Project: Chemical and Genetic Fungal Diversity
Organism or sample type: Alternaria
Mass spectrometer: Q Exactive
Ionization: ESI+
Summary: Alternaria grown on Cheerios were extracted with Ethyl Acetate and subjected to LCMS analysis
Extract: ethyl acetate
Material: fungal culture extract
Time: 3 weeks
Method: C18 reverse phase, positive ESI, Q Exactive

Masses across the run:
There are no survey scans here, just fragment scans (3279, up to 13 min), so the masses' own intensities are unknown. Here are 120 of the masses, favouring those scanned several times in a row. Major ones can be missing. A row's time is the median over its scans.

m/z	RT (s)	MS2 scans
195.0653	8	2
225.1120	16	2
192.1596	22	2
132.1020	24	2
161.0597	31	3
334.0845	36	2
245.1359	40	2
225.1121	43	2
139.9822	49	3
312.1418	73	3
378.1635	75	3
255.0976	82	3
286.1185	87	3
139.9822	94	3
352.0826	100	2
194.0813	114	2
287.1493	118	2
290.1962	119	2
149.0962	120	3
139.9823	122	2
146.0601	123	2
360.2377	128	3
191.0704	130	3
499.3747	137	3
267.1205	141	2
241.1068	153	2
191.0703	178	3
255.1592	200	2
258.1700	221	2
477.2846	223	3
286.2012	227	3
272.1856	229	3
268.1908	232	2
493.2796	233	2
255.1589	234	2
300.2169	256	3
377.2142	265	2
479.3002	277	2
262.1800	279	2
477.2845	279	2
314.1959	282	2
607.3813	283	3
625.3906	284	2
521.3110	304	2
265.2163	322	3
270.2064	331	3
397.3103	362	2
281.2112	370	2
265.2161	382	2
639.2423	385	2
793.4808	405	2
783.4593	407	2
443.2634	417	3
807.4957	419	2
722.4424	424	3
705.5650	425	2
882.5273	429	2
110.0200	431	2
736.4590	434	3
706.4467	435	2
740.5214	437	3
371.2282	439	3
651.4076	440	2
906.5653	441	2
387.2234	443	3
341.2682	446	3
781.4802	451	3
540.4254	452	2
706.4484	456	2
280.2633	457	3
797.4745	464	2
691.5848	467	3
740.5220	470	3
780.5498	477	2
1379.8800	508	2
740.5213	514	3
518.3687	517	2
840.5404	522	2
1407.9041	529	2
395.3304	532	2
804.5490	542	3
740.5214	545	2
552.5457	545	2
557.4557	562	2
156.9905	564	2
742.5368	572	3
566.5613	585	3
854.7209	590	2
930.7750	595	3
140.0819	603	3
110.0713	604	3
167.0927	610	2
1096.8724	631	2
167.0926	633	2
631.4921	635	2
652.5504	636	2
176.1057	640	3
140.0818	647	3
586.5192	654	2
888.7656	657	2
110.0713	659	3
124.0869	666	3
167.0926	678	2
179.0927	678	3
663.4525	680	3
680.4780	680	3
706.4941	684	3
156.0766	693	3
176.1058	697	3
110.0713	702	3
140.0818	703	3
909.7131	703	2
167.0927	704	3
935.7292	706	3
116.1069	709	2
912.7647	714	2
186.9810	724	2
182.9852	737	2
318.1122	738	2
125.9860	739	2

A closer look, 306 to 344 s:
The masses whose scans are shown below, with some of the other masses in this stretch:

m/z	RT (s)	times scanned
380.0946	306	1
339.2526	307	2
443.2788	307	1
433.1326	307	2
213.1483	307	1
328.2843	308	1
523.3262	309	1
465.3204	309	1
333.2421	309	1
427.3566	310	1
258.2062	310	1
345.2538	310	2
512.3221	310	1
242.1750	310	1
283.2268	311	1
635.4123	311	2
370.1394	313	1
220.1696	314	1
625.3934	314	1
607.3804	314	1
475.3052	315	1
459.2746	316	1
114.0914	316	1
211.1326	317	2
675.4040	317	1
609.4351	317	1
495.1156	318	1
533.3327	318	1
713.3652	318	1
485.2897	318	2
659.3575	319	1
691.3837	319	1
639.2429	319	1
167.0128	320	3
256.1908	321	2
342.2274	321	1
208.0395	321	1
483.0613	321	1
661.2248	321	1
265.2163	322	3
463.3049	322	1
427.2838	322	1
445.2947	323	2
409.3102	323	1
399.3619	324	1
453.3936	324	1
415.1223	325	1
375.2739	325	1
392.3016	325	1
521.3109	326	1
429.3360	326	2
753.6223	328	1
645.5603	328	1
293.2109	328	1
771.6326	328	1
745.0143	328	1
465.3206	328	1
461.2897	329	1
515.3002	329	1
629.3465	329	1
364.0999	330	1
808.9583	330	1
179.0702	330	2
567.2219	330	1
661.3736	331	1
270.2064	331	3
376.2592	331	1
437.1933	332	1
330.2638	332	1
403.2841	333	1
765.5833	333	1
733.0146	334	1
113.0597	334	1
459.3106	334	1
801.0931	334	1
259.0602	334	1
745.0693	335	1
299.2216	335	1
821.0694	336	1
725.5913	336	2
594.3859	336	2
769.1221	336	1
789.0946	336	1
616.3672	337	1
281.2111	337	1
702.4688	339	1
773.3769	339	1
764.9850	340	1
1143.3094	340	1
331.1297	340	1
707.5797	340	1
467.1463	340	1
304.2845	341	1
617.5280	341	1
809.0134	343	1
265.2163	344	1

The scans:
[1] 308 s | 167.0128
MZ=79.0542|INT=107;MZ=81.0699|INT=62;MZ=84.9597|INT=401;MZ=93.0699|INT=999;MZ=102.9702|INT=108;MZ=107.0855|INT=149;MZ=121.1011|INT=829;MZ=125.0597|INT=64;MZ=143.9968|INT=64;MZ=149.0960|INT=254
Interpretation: Reads as inorganic or metal-containing ion. This scan alone may not settle the call. Confidence 0.78.

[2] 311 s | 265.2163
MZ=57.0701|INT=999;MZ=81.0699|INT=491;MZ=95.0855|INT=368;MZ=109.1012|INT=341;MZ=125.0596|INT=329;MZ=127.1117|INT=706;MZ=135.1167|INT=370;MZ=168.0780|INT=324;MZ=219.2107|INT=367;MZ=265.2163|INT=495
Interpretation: Composition C17H29O2+; not identified further. Confidence 1.00.
Assigned peaks: m/z 265.2163 precursor; m/z 219.2107 C16H27+; m/z 135.1167 C10H15+; m/z 127.1117 C8H15O+; m/z 125.0596 C7H9O2+; m/z 109.1012 C8H13+; m/z 95.0855 C7H11+; m/z 81.0699 C6H9+; m/z 57.0701 C4H9+

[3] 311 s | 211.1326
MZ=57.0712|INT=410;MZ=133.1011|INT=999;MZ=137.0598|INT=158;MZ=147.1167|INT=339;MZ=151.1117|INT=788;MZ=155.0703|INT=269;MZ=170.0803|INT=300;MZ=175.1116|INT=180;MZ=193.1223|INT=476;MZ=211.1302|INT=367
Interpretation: Jasmonic acid, C12H18O3, [M+H]+, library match (level 2). SMILES CCC=CCC1C(=O)CCC1CC(=O)O.
Assigned peaks: m/z 193.1223 C12H17O2+; m/z 175.1116 C12H15O+; m/z 155.0703 C8H11O3+ from *CC1C(=O)CCC1CC(=O)O; m/z 151.1117 C10H15O+ from *C1CCC(=O)C1CC=CCC; m/z 147.1167 C11H15+; m/z 137.0598 C8H9O2+; m/z 133.1011 C10H13+

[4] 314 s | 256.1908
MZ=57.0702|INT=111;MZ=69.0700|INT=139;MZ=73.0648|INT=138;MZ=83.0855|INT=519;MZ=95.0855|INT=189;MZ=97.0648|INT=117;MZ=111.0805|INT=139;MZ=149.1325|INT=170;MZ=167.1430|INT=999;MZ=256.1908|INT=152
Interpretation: Composition C14H26NO3+; not identified further. Confidence 1.00.
Assigned peaks: m/z 256.1908 precursor; m/z 167.1430 C11H19O+; m/z 149.1325 C11H17+; m/z 111.0805 C7H11O+; m/z 97.0648 C6H9O+; m/z 95.0855 C7H11+; m/z 83.0855 C6H11+; m/z 73.0648 C4H9O+; m/z 69.0700 C5H9+; m/z 57.0702 C4H9+

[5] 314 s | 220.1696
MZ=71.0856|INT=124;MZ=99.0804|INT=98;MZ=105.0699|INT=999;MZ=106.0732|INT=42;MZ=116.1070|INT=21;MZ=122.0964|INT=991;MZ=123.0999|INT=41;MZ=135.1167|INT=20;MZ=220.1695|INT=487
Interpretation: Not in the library, but it fragments like phenylethylamide 275 (CCCCCCCCCC(=O)NCCc1ccccc1) offset by -56.0626 = -C4H8. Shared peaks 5, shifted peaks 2. Ion C14H22NO+, neutral C14H21NO. Reads as C4H8 fewer (shorter chain).
Assigned peaks: m/z 220.1695 precursor; m/z 122.0964 C8H12N+; m/z 116.1070 C6H14NO+; m/z 105.0699 C8H9+; m/z 99.0804 C6H11O+; m/z 71.0856 C5H11+

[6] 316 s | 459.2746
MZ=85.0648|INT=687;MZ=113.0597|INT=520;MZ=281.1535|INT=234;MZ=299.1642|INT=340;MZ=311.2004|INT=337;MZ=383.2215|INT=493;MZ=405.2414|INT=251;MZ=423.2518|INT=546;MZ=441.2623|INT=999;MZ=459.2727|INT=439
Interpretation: Composition C27H39O6+; not identified further. Confidence 1.00.
Assigned peaks: m/z 459.2727 precursor; m/z 441.2623 C27H37O5+; m/z 423.2518 C27H35O4+; m/z 405.2414 C27H33O3+; m/z 383.2215 C24H31O4+; m/z 311.2004 C21H27O2+; m/z 299.1642 C19H23O3+; m/z 281.1535 C19H21O2+; m/z 113.0597 C6H9O2+; m/z 85.0648 C5H9O+

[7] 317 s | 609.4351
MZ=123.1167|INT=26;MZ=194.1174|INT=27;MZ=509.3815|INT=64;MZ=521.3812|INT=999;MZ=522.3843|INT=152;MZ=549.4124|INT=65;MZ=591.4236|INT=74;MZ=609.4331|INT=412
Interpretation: No formula scored well. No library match.

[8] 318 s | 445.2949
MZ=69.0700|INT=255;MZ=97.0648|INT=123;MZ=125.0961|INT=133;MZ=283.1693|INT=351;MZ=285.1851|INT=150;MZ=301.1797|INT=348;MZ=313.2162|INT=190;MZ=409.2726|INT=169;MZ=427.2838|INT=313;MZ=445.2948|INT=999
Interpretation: Composition C27H41O5+; not identified further. Confidence 1.00.
Assigned peaks: m/z 445.2948 precursor; m/z 427.2838 C27H39O4+; m/z 409.2726 C27H37O3+; m/z 313.2162 C21H29O2+; m/z 301.1797 C19H25O3+; m/z 285.1851 C19H25O2+; m/z 283.1693 C19H23O2+; m/z 125.0961 C8H13O+; m/z 97.0648 C6H9O+; m/z 69.0700 C5H9+

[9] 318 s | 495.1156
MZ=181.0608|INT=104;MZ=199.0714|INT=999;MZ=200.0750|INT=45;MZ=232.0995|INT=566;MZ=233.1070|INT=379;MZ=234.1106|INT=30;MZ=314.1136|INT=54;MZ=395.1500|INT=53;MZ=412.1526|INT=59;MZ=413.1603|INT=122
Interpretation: C24H23N4O4S2+; most likely C24H22N4O4S2 as [M+H]+. No structure assigned. Confidence 0.99.
Ranked candidates for C24H22N4O4S2 [M+H]+: 43% bionectin B, CC(O)C12SSC3(C(=O)N1C)C(O)C1(c4c[nH]c5ccccc45)c4ccccc4NC1N3C2=O; 57% none of these
Assigned peaks: m/z 413.1603 C24H21N4O3+; m/z 395.1500 C24H19N4O2+; m/z 314.1136 C16H16N3O4+; m/z 199.0714 C8H11N2O4+; m/z 181.0608 C8H9N2O3+

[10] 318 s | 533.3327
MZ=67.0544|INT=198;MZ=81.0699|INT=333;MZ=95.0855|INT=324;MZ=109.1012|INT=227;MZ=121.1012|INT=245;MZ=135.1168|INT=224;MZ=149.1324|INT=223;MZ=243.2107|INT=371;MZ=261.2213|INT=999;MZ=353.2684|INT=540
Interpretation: C27H49O10+; most likely C27H48O10 as [M+H]+. No structure assigned. Confidence 0.96.
Assigned peaks: m/z 353.2684 C21H37O4+; m/z 261.2213 C18H29O+; m/z 243.2107 C18H27+; m/z 149.1324 C11H17+; m/z 135.1168 C10H15+; m/z 109.1012 C8H13+; m/z 95.0855 C7H11+; m/z 81.0699 C6H9+; m/z 67.0544 C5H7+

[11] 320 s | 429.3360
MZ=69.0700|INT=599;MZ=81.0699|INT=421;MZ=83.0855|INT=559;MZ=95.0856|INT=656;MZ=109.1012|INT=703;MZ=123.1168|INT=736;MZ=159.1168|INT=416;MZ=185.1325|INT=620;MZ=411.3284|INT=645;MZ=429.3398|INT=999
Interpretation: Level 3: related to the [M+H]+ ion of ergocalciferol, C=C1CCC(O)CC1=CC=C1CCCC2(C)C1CCC2C(C)C=CC(C)C(C)C, with +O2 (+31.9898 Da). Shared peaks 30, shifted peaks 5. That gives C28H44O3 ([M+H]+). Treat the relationship as a lead only.
Assigned peaks: m/z 429.3398 precursor; m/z 185.1325 C14H17+; m/z 159.1168 C12H15+; m/z 123.1168 C9H15+; m/z 109.1012 C8H13+; m/z 95.0856 C7H11+; m/z 83.0855 C6H11+; m/z 81.0699 C6H9+; m/z 69.0700 C5H9+

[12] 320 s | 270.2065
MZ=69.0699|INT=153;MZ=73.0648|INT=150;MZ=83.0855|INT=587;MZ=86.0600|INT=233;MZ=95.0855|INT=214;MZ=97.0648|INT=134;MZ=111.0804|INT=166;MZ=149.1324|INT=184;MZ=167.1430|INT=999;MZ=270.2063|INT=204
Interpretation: Composition C15H28NO3+; not identified further. Confidence 0.96.
Assigned peaks: m/z 270.2063 precursor; m/z 167.1430 C11H19O+; m/z 149.1324 C11H17+; m/z 111.0804 C7H11O+; m/z 97.0648 C6H9O+; m/z 95.0855 C7H11+; m/z 86.0600 C4H8NO+; m/z 83.0855 C6H11+; m/z 73.0648 C4H9O+; m/z 69.0699 C5H9+

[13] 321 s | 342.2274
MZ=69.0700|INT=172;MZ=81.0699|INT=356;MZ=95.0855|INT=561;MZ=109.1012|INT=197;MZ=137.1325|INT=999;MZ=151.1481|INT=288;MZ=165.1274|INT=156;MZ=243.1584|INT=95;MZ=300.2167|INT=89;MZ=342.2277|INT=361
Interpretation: Composition C18H32NO5+; not identified further. Confidence 1.00.
Assigned peaks: m/z 342.2277 precursor; m/z 300.2167 C16H30NO4+; m/z 243.1584 C13H23O4+; m/z 165.1274 C11H17O+; m/z 151.1481 C11H19+; m/z 137.1325 C10H17+; m/z 109.1012 C8H13+; m/z 95.0855 C7H11+; m/z 81.0699 C6H9+; m/z 69.0700 C5H9+

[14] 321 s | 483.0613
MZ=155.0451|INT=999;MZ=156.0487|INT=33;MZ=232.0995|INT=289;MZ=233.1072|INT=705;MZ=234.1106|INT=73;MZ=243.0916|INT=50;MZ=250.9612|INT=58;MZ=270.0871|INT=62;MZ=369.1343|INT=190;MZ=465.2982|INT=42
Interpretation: C22H19N4O3S3+; most likely C22H18N4O3S3 as [M+H]+. No structure assigned. Confidence 0.93.
Assigned peaks: m/z 155.0451 C6H7N2O3+

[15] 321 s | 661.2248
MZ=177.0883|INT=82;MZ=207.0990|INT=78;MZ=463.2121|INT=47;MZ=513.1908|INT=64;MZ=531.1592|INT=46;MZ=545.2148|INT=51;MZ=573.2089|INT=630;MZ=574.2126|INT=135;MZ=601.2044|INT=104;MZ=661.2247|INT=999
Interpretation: Likely CC(=O)OC1(C)C(=O)C2=COC3(C=C2C(=C2C(=O)C(C)(OC(C)=O)C(=O)C4=COC5(CCCC(C)O5)CC42)C1=O)CCCC(C)O3 (C34H38O12, [M+Na]+). Confidence 0.77.
Ranked candidates for C34H38O12 [M+Na]+: 77% CC(=O)OC1(C)C(=O)C2=COC3(C=C2C(=C2C(=O)C(C)(OC(C)=O)C(=O)C4=COC5(CCCC(C)O5)CC42)C1=O)CCCC(C)O3; 23% none of these
Assigned peaks: m/z 661.2247 precursor; m/z 601.2044 C32H34NaO10+; m/z 573.2089 C31H34NaO9+; m/z 545.2148 C30H34NaO8+; m/z 513.1908 C31H29O7+; m/z 463.2121 C28H31O6+; m/z 207.0990 C10H16NaO3+; m/z 177.0883 C9H14NaO2+

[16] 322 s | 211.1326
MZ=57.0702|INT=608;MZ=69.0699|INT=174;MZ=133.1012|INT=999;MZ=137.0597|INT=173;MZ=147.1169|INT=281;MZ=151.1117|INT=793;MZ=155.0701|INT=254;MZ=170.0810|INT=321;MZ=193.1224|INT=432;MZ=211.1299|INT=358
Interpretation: [M+H]+, C12H18O3, CCC=CCC1C(=O)CCC1CC(=O)O, Jasmonic acid [level 2].
Assigned peaks: m/z 193.1224 C12H17O2+; m/z 155.0701 C8H11O3+ from *CC1C(=O)CCC1CC(=O)O; m/z 151.1117 C10H15O+ from *C1CCC(=O)C1CC=CCC; m/z 147.1169 C11H15+; m/z 137.0597 C8H9O2+; m/z 133.1012 C10H13+; m/z 69.0699 C5H9+ from *CC=CCC; m/z 57.0702 C4H9+ from *C=CCC

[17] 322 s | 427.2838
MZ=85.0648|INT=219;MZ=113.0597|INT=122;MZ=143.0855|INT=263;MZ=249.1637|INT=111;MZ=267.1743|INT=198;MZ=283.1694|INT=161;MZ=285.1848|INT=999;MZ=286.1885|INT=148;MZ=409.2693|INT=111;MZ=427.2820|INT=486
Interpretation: Composition C27H39O4+; not identified further. Confidence 1.00.
Assigned peaks: m/z 427.2820 precursor; m/z 285.1848 C19H25O2+; m/z 283.1694 C19H23O2+; m/z 267.1743 C19H23O+; m/z 249.1637 C19H21+; m/z 143.0855 C11H11+; m/z 113.0597 C6H9O2+; m/z 85.0648 C5H9O+

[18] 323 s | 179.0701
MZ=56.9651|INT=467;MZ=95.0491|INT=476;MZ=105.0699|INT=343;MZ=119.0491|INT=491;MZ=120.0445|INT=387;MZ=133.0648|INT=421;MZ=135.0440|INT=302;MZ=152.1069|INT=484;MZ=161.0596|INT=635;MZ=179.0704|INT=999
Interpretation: C10H11O3+; most likely C10H10O3 as [M+H]+. No structure assigned. Confidence 0.88.
Assigned peaks: m/z 179.0704 precursor; m/z 161.0596 C10H9O2+; m/z 135.0440 C8H7O2+; m/z 133.0648 C9H9O+; m/z 119.0491 C8H7O+; m/z 105.0699 C8H9+; m/z 95.0491 C6H7O+

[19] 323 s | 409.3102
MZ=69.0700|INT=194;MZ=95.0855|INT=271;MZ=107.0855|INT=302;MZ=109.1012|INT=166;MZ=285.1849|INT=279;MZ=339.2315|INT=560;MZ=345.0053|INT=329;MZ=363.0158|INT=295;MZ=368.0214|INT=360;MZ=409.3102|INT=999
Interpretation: Best ion formula, uncertain: C28H41O2+. This scan alone may not settle the call. Confidence 0.76.
Assigned peaks: m/z 409.3102 precursor; m/z 339.2315 C23H31O2+; m/z 285.1849 C19H25O2+; m/z 109.1012 C8H13+; m/z 107.0855 C8H11+; m/z 95.0855 C7H11+; m/z 69.0700 C5H9+

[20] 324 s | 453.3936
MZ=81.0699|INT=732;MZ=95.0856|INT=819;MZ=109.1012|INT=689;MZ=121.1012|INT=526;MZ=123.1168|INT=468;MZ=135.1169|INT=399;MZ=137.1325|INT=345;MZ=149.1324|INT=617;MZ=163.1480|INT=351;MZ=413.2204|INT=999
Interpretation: Best ion formula, uncertain: C28H53O4+. Confidence 0.57.
Assigned peaks: m/z 163.1480 C12H19+; m/z 149.1324 C11H17+; m/z 137.1325 C10H17+; m/z 135.1169 C10H15+; m/z 123.1168 C9H15+; m/z 109.1012 C8H13+; m/z 95.0856 C7H11+; m/z 81.0699 C6H9+

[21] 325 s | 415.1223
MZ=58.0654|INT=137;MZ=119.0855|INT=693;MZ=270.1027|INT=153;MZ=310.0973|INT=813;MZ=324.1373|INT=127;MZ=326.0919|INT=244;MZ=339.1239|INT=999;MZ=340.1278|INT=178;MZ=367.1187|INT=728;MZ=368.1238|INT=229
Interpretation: Neutral losses: CH4S to 367.1187. Tentative formulas, best first: C20H20FN4O3S+ 0.83; C23H19N4O2S+ 0.11. If right, neutral C20H19FN4O3S, [M+H]+. Under C20H20FN4O3S+: fragment formulas: 367.1187 C19H16FN4O3+, 339.1239 C18H16FN4O2+, 310.0973 C20H12N3O+, 119.0855 C9H11+, 58.0654 C3H8N+. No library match.

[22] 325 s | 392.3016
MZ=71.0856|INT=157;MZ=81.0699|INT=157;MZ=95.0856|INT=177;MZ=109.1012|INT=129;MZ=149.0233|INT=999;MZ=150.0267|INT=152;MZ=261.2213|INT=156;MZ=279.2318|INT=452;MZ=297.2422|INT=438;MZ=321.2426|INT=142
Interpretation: C20H42NO6+; most likely C20H38O6 as [M+NH4]+. No structure assigned. This scan alone may not settle the call. Confidence 0.84.
Assigned peaks: m/z 321.2426 C20H33O3+; m/z 297.2422 C18H33O3+; m/z 279.2318 C18H31O2+; m/z 261.2213 C18H29O+; m/z 109.1012 C8H13+; m/z 95.0856 C7H11+; m/z 81.0699 C6H9+; m/z 71.0856 C5H11+

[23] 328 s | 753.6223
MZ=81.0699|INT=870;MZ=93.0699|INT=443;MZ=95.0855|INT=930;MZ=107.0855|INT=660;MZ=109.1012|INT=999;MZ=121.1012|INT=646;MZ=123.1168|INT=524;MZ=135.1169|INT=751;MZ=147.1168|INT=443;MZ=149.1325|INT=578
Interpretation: Tentative formulas, best first: C45H85O8+ 0.79. If right, neutral C45H84O8, [M+H]+. Under C45H85O8+: fragment formulas: 149.1325 C11H17+, 147.1168 C11H15+, 135.1169 C10H15+, 123.1168 C9H15+, 109.1012 C8H13+, 107.0855 C8H11+, 95.0855 C7H11+, 93.0699 C7H9+, 81.0699 C6H9+. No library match.

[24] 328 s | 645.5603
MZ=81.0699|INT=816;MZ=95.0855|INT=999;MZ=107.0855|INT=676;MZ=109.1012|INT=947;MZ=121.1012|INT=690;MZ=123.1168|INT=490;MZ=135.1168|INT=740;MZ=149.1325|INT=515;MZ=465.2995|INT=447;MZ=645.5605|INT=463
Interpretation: The ion is best explained as C45H73O2+.
Assigned peaks: m/z 645.5605 precursor; m/z 149.1325 C11H17+; m/z 135.1168 C10H15+; m/z 123.1168 C9H15+; m/z 109.1012 C8H13+; m/z 107.0855 C8H11+; m/z 95.0855 C7H11+; m/z 81.0699 C6H9+

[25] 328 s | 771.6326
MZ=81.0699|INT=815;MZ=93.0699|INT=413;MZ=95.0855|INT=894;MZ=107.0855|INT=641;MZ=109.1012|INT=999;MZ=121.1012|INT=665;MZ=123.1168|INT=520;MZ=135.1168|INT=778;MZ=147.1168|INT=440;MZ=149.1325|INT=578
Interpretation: Small ions: 149.1325 C11H17+, 147.1168 C11H15+, 135.1168 C10H15+, 123.1168 C9H15+, 109.1012 C8H13+, 107.0855 C8H11+, 95.0855 C7H11+, 93.0699 C7H9+, 81.0699 C6H9+. No formula scored well. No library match.

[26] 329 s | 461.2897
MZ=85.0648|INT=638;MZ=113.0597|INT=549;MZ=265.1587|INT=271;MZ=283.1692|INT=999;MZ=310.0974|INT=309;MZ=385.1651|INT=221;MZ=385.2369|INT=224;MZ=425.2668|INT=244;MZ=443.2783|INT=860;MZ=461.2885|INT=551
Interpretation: Neutral losses: H2O to 443.2783. Small ions: 113.0597 C6H9O2+, 85.0648 C5H9O+. No formula scored well. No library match.

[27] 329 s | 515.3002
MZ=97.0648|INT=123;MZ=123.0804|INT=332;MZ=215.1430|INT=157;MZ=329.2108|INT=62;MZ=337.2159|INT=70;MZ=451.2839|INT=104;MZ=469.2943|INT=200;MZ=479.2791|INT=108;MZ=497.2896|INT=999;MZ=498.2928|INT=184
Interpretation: Composition C30H43O7+; not identified further. Confidence 1.00.
Assigned peaks: m/z 497.2896 C30H41O6+; m/z 479.2791 C30H39O5+; m/z 469.2943 C29H41O5+; m/z 451.2839 C29H39O4+; m/z 337.2159 C23H29O2+; m/z 329.2108 C21H29O3+; m/z 215.1430 C15H19O+; m/z 123.0804 C8H11O+; m/z 97.0648 C6H9O+

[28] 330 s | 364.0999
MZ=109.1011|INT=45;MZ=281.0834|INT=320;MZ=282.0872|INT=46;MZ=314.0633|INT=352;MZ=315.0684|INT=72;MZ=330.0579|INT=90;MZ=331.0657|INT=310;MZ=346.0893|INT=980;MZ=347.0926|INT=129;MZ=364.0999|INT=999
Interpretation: C21H18NO3S+; most likely C21H17NO3S as [M+H]+. No structure assigned. Confidence 0.75.
Assigned peaks: m/z 364.0999 precursor; m/z 346.0893 C21H16NO2S+; m/z 331.0657 C20H13NO2S+•; m/z 330.0579 C20H12NO2S+; m/z 314.0633 C20H12NOS+; m/z 281.0834 C20H11NO+•

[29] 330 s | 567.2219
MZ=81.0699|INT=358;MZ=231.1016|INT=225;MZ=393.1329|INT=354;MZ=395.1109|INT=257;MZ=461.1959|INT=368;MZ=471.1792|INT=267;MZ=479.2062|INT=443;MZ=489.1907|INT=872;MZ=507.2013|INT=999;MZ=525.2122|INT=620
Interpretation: Composition C31H35O10+; not identified further. Confidence 0.95.
Assigned peaks: m/z 525.2122 C29H33O9+; m/z 507.2013 C29H31O8+; m/z 489.1907 C29H29O7+; m/z 479.2062 C28H31O7+; m/z 471.1792 C29H27O6+; m/z 461.1959 C28H29O6+; m/z 393.1329 C23H21O6+; m/z 231.1016 C14H15O3+; m/z 81.0699 C6H9+

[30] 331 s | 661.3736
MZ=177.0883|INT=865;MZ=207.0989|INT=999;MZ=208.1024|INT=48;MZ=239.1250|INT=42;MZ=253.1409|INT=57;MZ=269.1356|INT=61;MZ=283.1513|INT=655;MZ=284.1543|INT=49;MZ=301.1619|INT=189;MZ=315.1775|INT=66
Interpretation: No formula scored well. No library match.

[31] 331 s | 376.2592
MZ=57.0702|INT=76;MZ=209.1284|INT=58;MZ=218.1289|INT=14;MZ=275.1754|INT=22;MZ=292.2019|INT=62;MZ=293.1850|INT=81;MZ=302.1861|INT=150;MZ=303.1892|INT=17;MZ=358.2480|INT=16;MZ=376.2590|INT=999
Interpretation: Likely CC(C)(C)C(=O)Nc1cc(NC(=O)C(C)(C)C)cc(NC(=O)C(C)(C)C)c1 (C21H33N3O3, [M+H]+). Confidence 0.76. Class: Benzene and substituted derivatives.
Ranked candidates for C21H33N3O3 [M+H]+: 76% CC(C)(C)C(=O)Nc1cc(NC(=O)C(C)(C)C)cc(NC(=O)C(C)(C)C)c1; 24% none of these
Assigned peaks: m/z 376.2590 precursor; m/z 358.2480 C21H32N3O2+; m/z 302.1861 C17H24N3O2+; m/z 293.1850 C16H25N2O3+; m/z 292.2019 C16H26N3O2+ from *Nc1cc(NC(=O)C(C)(C)C)cc(NC(=O)C(C)(C)C)c1; m/z 275.1754 C16H23N2O2+ from *c1cc(NC(=O)C(C)(C)C)cc(NC(=O)C(C)(C)C)c1; m/z 218.1289 C12H16N3O+; m/z 209.1284 C11H17N2O2+; m/z 57.0702 C4H9+ from *C(C)(C)C

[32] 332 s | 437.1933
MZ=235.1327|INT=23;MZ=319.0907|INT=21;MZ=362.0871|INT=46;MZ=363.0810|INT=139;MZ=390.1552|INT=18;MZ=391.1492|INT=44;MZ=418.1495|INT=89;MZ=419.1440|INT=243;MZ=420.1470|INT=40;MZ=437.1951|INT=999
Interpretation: Best ion formula, uncertain: C24H30NaO6+. This scan alone may not settle the call.

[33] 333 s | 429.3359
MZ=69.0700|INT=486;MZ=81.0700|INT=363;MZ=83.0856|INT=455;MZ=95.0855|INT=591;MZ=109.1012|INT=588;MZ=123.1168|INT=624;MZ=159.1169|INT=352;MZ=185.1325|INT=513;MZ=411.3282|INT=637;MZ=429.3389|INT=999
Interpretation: Small ions: 159.1169 C12H15+, 123.1168 C9H15+, 109.1012 C8H13+, 95.0855 C7H11+, 83.0856 C6H11+, 81.0700 C6H9+, 69.0700 C5H9+. No formula scored well. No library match.

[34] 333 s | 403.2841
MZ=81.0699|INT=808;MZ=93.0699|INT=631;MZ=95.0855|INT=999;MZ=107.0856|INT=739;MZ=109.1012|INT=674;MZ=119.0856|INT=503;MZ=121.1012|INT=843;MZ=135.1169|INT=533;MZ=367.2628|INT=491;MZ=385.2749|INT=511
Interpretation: [M+H]+ of C25H38O4; best candidate, uncertain: terpestacin, CC1=CCC2(C)C(=O)C(O)=C(C(C)CO)C2CC=C(C)C(O)CCC(C)=CCC1. Confidence 0.51.
Ranked candidates for C25H38O4 [M+H]+: 51% terpestacin, CC1=CCC2(C)C(=O)C(O)=C(C(C)CO)C2CC=C(C)C(O)CCC(C)=CCC1; 49% none of these
Assigned peaks: m/z 385.2749 C25H37O3+; m/z 367.2628 C25H35O2+; m/z 135.1169 C10H15+; m/z 119.0856 C9H11+; m/z 109.1012 C8H13+; m/z 107.0856 C8H11+; m/z 95.0855 C7H11+; m/z 93.0699 C7H9+; m/z 81.0699 C6H9+

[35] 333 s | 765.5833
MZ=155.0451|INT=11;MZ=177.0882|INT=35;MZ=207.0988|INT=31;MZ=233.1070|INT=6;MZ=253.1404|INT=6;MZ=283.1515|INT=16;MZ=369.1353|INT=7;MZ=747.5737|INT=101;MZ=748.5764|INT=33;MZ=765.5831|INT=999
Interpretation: Neutral losses: H2O to 747.5737. Small ions: 155.0451 C6H7N2O3+. No formula scored well. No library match.

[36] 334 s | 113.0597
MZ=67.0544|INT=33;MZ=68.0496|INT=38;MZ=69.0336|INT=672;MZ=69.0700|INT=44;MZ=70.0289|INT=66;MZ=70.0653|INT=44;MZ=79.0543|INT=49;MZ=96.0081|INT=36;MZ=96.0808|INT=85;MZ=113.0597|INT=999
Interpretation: [M+H-H2O]+ of C6H10O3; best candidate, uncertain: (Hydroxyethyl)methacrylate, C=C(C)C(=O)OCCO. Confidence 0.67.
Ranked candidates for C6H10O3 [M+H-H2O]+: 67% (Hydroxyethyl)methacrylate, C=C(C)C(=O)OCCO; 33% none of these
Assigned peaks: m/z 113.0597 precursor; m/z 69.0700 C5H9+; m/z 69.0336 C4H5O+; m/z 67.0544 C5H7+

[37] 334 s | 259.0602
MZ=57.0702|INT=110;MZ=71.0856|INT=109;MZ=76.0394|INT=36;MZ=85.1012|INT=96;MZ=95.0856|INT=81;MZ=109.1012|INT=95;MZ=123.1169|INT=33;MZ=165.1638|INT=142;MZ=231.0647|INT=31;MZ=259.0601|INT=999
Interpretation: Best ion formula, uncertain: C14H11O5+. This scan alone may not settle the call.

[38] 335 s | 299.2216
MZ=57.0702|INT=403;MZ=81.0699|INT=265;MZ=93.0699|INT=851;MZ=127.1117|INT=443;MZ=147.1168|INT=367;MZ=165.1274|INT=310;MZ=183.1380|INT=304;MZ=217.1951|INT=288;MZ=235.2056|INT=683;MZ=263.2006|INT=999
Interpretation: Composition C17H31O4+; not identified further. Confidence 1.00.
Assigned peaks: m/z 263.2006 C17H27O2+; m/z 235.2056 C16H27O+; m/z 217.1951 C16H25+; m/z 183.1380 C11H19O2+; m/z 165.1274 C11H17O+; m/z 147.1168 C11H15+; m/z 127.1117 C8H15O+; m/z 93.0699 C7H9+; m/z 81.0699 C6H9+; m/z 57.0702 C4H9+

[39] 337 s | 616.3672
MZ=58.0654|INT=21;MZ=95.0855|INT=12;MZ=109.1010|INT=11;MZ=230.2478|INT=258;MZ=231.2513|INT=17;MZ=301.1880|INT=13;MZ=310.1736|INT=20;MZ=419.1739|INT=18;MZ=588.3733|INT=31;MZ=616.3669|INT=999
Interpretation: Best ion formula, uncertain: C30H51N5NaO7+. This scan alone may not settle the call. Confidence 0.73.
Assigned peaks: m/z 616.3669 precursor; m/z 588.3733 C29H51N5NaO6+; m/z 310.1736 C13H25N3NaO4+; m/z 230.2478 C14H32NO+; m/z 109.1010 C8H13+; m/z 95.0855 C7H11+; m/z 58.0654 C3H8N+

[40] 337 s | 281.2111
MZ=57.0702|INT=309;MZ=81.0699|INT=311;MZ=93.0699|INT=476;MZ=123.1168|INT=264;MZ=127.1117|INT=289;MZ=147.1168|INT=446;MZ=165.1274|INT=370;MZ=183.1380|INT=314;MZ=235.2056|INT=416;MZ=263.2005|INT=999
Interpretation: Composition C17H29O3+; not identified further. Confidence 1.00.
Assigned peaks: m/z 263.2005 C17H27O2+; m/z 235.2056 C16H27O+; m/z 183.1380 C11H19O2+; m/z 165.1274 C11H17O+; m/z 147.1168 C11H15+; m/z 127.1117 C8H15O+; m/z 123.1168 C9H15+; m/z 93.0699 C7H9+; m/z 81.0699 C6H9+; m/z 57.0702 C4H9+

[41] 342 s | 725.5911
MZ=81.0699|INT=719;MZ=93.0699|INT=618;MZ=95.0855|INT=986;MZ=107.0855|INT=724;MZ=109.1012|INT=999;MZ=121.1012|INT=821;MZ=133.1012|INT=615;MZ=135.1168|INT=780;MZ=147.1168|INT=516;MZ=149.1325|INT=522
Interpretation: Tentative formulas, best first: C43H81O8+ 0.79. If right, neutral C43H80O8, [M+H]+. Under C43H81O8+: assigned ions: 149.1325 C11H17+, 147.1168 C11H15+, 135.1168 C10H15+, 133.1012 C10H13+, 109.1012 C8H13+, 107.0855 C8H11+, 95.0855 C7H11+, 93.0699 C7H9+, 81.0699 C6H9+. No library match.

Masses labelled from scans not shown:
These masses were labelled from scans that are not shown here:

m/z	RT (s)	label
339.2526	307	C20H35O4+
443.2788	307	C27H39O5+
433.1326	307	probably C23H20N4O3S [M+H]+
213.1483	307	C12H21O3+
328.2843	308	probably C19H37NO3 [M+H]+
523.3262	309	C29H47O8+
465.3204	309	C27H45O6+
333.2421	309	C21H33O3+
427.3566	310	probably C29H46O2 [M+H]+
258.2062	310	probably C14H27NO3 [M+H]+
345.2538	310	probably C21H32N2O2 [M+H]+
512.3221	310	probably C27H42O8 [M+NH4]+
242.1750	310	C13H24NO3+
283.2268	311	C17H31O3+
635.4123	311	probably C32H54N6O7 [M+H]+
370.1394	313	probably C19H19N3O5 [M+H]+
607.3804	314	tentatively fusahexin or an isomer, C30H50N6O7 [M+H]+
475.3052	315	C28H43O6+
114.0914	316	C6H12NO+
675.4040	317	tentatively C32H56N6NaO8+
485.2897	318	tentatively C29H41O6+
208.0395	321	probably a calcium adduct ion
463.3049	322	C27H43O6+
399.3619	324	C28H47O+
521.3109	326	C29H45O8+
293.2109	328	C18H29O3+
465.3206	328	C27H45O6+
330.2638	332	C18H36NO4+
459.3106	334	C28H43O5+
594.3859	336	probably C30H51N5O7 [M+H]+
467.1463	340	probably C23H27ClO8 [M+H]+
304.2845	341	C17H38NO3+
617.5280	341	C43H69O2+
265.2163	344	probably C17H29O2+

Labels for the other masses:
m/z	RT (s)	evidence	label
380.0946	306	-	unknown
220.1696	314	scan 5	C14H22NO+
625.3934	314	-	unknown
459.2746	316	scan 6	C27H39O6+
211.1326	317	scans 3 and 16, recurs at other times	putatively Jasmonic acid, C12H18O3 [M+H]+ (perhaps background, or a peak's tail)
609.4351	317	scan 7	unknown
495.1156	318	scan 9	probably C24H22N4O4S2 [M+H]+
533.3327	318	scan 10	probably C27H48O10 [M+H]+
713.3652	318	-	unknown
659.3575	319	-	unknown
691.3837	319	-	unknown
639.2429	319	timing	probably [M+H]+ of the molecule that gives 661.2248 (C34H38O12)
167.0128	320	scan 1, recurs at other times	probably an inorganic or metal-containing ion (perhaps background, or a peak's tail)
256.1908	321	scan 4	C14H26NO3+
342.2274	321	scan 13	C18H32NO5+
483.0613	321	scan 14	probably C22H18N4O3S3 [M+H]+
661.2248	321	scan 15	likely CC(=O)OC1(C)C(=O)C2=COC3(C=C2C(=C2C(=O)C(C)(OC(C)=O)C(=O)C4=COC5(CCCC(C)O5)CC42)C1=O)CCCC(C)O3, C34H38O12 [M+Na]+
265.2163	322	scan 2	C17H29O2+
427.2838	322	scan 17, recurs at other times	C27H39O4+ (perhaps background, or a peak's tail)
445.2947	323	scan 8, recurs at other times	C27H41O5+ (perhaps background, or a peak's tail)
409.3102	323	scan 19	tentatively C28H41O2+
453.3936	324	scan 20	tentatively C28H53O4+
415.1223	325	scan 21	unknown
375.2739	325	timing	probably [M+H]+ of the molecule that gives 392.3016 (C20H38O6)
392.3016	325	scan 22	probably C20H38O6 [M+NH4]+
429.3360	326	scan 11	probably C28H44O3 [M+H]+
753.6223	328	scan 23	unknown
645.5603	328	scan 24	C45H73O2+
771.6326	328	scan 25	unknown
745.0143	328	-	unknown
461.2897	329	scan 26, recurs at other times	unknown (perhaps background, or a peak's tail)
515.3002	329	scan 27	C30H43O7+
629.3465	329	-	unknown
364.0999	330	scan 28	probably C21H17NO3S [M+H]+
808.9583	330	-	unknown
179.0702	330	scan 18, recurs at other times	probably C10H10O3 [M+H]+ (perhaps background, or a peak's tail)
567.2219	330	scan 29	C31H35O10+
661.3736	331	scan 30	unknown
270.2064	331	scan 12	C15H28NO3+
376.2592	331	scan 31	likely CC(C)(C)C(=O)Nc1cc(NC(=O)C(C)(C)C)cc(NC(=O)C(C)(C)C)c1, C21H33N3O3 [M+H]+, usually a lab contaminant
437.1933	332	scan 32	tentatively C24H30NaO6+
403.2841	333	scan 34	tentatively terpestacin, C25H38O4 [M+H]+
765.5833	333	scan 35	unknown
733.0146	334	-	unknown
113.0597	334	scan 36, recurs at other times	tentatively (Hydroxyethyl)methacrylate, C6H10O3 [M+H-H2O]+, usually a lab contaminant (perhaps background, or a peak's tail)
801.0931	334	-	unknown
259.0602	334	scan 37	tentatively C14H11O5+
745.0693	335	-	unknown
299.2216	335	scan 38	C17H31O4+
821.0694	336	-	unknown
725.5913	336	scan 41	unknown
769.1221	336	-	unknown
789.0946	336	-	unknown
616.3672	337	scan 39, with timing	probably [M+Na]+ of the molecule that gives 594.3859 (C30H51N5O7)
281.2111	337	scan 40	C17H29O3+
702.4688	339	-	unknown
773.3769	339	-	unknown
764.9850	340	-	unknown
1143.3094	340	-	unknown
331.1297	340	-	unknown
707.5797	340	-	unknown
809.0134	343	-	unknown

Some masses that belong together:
- At 321 s, 2 masses probably come from one molecule, likely CC(=O)OC1(C)C(=O)C2=COC3(C=C2C(=C2C(=O)C(C)(OC(C)=O)C(=O)C4=COC5(CCCC(C)O5)CC42)C1=O)CCCC(C)O3 (C34H38O12): 661.2248 [M+Na]+ and 639.2429 [M+H]+.
- At 325 s, 2 masses probably come from one molecule, C20H38O6: 392.3016 [M+NH4]+ and 375.2739 [M+H]+.
- At 336 s, 2 masses probably come from one molecule, C30H51N5O7: 594.3859 [M+H]+ and 616.3672 [M+Na]+.